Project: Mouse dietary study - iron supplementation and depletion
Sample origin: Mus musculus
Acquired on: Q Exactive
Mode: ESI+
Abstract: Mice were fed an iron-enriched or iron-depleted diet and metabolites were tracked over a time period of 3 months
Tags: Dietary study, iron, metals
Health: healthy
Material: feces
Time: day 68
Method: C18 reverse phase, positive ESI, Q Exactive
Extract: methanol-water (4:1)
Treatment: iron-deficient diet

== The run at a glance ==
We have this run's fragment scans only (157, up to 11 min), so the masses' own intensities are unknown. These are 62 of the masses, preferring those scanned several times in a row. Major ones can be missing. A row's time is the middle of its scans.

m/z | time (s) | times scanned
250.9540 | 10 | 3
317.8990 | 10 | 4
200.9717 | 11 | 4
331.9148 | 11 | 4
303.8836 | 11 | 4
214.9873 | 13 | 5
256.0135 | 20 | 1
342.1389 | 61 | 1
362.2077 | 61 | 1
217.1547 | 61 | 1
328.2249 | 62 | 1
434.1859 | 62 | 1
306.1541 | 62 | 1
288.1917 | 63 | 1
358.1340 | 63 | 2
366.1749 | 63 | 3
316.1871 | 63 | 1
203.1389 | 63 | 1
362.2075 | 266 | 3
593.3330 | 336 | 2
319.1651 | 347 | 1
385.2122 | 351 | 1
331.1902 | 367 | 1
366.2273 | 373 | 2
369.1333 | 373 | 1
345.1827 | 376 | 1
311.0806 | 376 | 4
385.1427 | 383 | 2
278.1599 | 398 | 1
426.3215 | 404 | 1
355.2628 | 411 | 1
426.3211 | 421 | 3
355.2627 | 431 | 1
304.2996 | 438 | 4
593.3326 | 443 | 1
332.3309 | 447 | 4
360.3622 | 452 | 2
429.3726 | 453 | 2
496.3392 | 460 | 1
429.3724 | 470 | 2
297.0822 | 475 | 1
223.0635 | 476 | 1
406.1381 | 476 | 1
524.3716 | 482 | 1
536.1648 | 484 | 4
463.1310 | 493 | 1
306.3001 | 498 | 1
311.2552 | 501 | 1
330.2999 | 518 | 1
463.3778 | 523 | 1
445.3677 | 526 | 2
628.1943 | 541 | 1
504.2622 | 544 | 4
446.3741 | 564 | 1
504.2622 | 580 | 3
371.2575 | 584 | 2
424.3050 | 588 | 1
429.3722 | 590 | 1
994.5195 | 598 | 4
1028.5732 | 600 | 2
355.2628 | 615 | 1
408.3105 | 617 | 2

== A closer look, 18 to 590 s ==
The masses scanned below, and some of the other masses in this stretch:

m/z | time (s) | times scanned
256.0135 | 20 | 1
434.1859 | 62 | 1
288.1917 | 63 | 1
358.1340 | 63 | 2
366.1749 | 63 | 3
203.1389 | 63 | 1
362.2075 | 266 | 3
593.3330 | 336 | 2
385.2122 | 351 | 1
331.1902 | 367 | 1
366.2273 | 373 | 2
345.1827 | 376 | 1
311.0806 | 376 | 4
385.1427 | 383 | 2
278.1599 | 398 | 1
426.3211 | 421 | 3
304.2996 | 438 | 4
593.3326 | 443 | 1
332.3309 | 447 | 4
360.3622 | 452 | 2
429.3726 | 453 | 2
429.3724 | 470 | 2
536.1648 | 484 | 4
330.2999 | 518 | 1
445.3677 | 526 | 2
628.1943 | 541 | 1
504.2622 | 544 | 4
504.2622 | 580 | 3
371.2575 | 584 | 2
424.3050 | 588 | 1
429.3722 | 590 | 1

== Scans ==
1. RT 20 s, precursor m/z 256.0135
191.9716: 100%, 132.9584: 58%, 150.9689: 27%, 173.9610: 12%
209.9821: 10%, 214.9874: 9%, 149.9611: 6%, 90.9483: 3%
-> Likely inorganic or metal-containing ion.

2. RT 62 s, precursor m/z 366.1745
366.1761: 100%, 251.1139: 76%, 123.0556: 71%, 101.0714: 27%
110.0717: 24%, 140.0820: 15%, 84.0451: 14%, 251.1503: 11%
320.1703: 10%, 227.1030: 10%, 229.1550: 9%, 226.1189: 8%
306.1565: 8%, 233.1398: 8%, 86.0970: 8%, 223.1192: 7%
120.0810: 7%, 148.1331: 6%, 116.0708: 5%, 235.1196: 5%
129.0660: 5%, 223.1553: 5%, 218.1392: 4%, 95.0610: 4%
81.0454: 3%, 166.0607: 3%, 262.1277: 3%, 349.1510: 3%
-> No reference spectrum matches. No formula scored well. Neutral losses: CH2O2 to 320.1703. Low-mass fragments fit 148.1331 C7H18NO2+, 140.0820 C6H10N3O+, 129.0660 C5H9N2O2+, 120.0810 C8H10N+, 116.0708 C5H10NO2+, 101.0714 C4H9N2O+, 86.0970 C5H12N+, 84.0451 C4H6NO+.

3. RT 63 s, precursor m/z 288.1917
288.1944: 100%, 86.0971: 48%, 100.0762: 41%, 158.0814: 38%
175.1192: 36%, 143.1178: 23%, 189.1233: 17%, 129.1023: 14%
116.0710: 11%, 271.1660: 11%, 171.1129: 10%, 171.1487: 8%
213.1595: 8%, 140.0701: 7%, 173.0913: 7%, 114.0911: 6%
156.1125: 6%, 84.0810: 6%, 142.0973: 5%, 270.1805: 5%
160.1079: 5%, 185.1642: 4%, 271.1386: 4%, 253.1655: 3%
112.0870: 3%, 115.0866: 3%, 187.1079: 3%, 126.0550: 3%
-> Best ion formula, uncertain: C13H26N3O4+. Class: Carboxylic acids and derivatives.
Assigned peaks:
  84.0810 = C5H10N+
  86.0971 = C5H12N+
  100.0762 = C5H10NO+
  112.0870 = C5H10N3+
  114.0911 = C6H12NO+
  115.0866 = C5H11N2O+
  116.0710 = C5H10NO2+
  126.0550 = C6H8NO2+
  129.1023 = C6H13N2O+
  140.0701 = C7H10NO2+
  142.0973 = C6H12N3O+
  143.1178 = C7H15N2O+
  158.0814 = C7H12NO3+
  160.1079 = C6H14N3O2+
  171.1129 = C8H15N2O2+
  171.1487 = C9H19N2O+
  187.1079 = C8H15N2O3+
  189.1233 = C8H17N2O3+
  213.1595 = C11H21N2O2+
  270.1805 = C13H24N3O3+
  271.1660 = C13H23N2O4+
  288.1944 = precursor

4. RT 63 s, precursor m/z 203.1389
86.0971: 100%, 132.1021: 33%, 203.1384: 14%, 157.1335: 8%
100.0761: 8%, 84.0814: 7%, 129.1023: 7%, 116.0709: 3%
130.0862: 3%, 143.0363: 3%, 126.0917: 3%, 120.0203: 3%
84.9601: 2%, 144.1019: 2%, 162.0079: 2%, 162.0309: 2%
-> [M+H]+ of C9H18N2O3; a weak lead is Ala-Leu, CC(C)CC(NC(=O)C(C)N)C(=O)O or something close to it. Class: Carboxylic acids and derivatives.
Assigned peaks:
  84.0814 = C5H10N+
  86.0971 = C5H12N+
  100.0761 = C5H10NO+
  129.1023 = C6H13N2O+
  132.1021 = C6H14NO2+
  157.1335 = C8H17N2O+
  203.1384 = precursor

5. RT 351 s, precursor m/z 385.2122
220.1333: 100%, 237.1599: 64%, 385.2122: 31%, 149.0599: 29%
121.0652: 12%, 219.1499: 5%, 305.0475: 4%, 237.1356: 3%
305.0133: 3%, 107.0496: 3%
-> The ion is C22H29N2O4+.
Assigned peaks:
  121.0652 = C8H9O+
  149.0599 = C9H9O2+
  219.1499 = C13H19N2O+
  220.1333 = C13H18NO2+
  237.1599 = C13H21N2O2+
  385.2122 = precursor

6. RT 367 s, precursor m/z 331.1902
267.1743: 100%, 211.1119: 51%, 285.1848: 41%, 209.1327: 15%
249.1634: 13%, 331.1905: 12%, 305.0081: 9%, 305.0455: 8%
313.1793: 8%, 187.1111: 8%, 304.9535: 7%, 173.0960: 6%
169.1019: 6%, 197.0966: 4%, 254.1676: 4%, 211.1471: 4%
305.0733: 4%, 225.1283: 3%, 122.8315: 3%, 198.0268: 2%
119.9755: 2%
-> The ion is C20H27O4+. Class: Prenol lipids.
Assigned peaks:
  169.1019 = C13H13+
  173.0960 = C12H13O+
  197.0966 = C14H13O+
  209.1327 = C16H17+
  211.1119 = C15H15O+
  249.1634 = C19H21+
  267.1743 = C19H23O+
  285.1848 = C19H25O2+
  313.1793 = C20H25O3+
  331.1905 = precursor

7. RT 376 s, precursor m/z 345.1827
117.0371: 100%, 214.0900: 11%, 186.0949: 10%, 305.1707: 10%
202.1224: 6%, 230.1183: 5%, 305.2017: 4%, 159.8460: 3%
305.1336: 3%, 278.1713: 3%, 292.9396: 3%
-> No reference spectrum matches. Tentative formulas, best first: C16H29N2O4S+, score 0.08.

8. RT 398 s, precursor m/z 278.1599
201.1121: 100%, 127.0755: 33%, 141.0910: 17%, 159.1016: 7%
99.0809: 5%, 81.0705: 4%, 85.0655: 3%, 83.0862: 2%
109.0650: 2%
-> The ion is C12H24NO6+.
Assigned peaks:
  99.0809 = C6H11O+
  127.0755 = C7H11O2+
  141.0910 = C8H13O2+
  159.1016 = C8H15O3+
  201.1121 = C10H17O4+

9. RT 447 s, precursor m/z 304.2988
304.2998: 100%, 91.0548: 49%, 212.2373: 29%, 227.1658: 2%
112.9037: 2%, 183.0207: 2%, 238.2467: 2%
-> The ion is C21H38N+. Class: Benzene and substituted derivatives.
Assigned peaks:
  91.0548 = C7H7+
  212.2373 = C14H30N+
  304.2998 = precursor

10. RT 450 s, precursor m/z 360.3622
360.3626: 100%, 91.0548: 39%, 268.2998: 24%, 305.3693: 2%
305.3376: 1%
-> The ion is C25H46N+. Class: Benzene and substituted derivatives.
Assigned peaks:
  91.0548 = C7H7+
  268.2998 = C18H38N+
  360.3626 = precursor

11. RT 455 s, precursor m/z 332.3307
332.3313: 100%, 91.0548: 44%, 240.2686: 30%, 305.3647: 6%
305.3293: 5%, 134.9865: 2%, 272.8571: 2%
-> [M]+ of C23H42N; a weak lead is Benzyl-dimethyl-tetradecylammonium, CCCCCCCCCCCCCC[N+](C)(C)Cc1ccccc1 or something close to it. Class: Benzene and substituted derivatives.
Assigned peaks:
  91.0548 = C7H7+
  240.2686 = C16H34N+
  332.3313 = precursor

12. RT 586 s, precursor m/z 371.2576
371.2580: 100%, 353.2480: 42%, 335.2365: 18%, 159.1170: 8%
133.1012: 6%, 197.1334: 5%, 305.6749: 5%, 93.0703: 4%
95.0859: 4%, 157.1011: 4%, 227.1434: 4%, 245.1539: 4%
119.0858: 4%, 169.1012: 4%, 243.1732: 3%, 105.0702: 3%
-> Level 3: related to the [M+H-H2O]+ ion of 12-Ketolithocholic acid, CC(CCC(=O)O)C1CCC2C3CCC4CC(O)CCC4(C)C3CC(=O)C12C, with -H2 (-2.0157 Da). Ion formula C24H35O3+. The scaffold is a hypothesis.
Assigned peaks:
  93.0703 = C7H9+
  95.0859 = C7H11+
  105.0702 = C8H9+
  119.0858 = C9H11+
  133.1012 = C10H13+
  157.1011 = C12H13+
  159.1170 = C12H15+
  197.1334 = C15H17+
  227.1434 = C16H19O+
  245.1539 = C16H21O2+
  335.2365 = C24H31O+
  353.2480 = C24H33O2+
  371.2580 = precursor

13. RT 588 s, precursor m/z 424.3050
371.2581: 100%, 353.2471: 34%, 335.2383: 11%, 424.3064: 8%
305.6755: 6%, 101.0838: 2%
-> [M+NH4]+ of C24H38O5; best candidate, uncertain: 7-Ketodeoxycholic acid, CC(CCC(=O)O)C1CCC2C3C(=O)CC4CC(O)CCC4(C)C3CC(O)C12C. Class: Steroids and steroid derivatives.
Assigned peaks:
  335.2383 = C24H31O+
  353.2471 = C24H33O2+
  371.2581 = C24H35O3+
  424.3064 = precursor
Possible structures for C24H38O5 [M+NH4]+ (probability):
  7-Ketodeoxycholic acid, CC(CCC(=O)O)C1CCC2C3C(=O)CC4CC(O)CCC4(C)C3CC(O)C12C, p=0.55
  CC(CCC(=O)O)C1CCC2C3C(O)CC4CC(O)CCC4(C)C3C(=O)CC12C, p=0.04
  something else, p=0.41

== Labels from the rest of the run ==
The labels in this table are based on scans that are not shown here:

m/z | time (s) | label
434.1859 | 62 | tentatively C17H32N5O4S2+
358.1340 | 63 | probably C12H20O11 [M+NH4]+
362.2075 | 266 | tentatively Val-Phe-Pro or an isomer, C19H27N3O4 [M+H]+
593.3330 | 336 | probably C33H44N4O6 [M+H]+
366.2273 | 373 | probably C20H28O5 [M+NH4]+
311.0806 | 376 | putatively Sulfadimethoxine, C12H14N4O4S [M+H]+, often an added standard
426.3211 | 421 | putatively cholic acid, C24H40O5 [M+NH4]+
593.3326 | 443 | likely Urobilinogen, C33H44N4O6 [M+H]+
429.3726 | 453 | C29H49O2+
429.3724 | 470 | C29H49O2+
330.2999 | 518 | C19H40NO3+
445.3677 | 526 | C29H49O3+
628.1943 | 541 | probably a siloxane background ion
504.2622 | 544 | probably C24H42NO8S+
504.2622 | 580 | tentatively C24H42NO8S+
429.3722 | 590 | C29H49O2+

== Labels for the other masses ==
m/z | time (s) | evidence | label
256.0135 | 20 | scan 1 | probably an inorganic or metal-containing ion
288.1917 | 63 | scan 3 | tentatively C13H26N3O4+
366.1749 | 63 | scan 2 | unassigned
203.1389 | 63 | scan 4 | tentatively Ala-Leu or an isomer, C9H18N2O3 [M+H]+
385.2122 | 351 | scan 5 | C22H29N2O4+
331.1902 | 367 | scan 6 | C20H27O4+
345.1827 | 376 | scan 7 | unassigned
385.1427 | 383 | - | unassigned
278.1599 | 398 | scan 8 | C12H24NO6+
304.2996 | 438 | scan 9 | C21H38N+
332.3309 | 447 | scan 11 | tentatively Benzyl-dimethyl-tetradecylammonium or an isomer, C23H42N [M]+, usually a lab contaminant
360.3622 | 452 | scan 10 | C25H46N+
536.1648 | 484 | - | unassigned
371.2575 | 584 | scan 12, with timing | probably [M+H-2H2O]+ of the molecule that gives 424.3050 (tentatively 7-Ketodeoxycholic acid)
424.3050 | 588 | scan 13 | tentatively 7-Ketodeoxycholic acid, C24H38O5 [M+NH4]+

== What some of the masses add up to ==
- At 588 s, 2 masses probably come from one molecule, tentatively 7-Ketodeoxycholic acid (C24H38O5): 424.3050 [M+NH4]+ and 371.2575 [M+H-2H2O]+.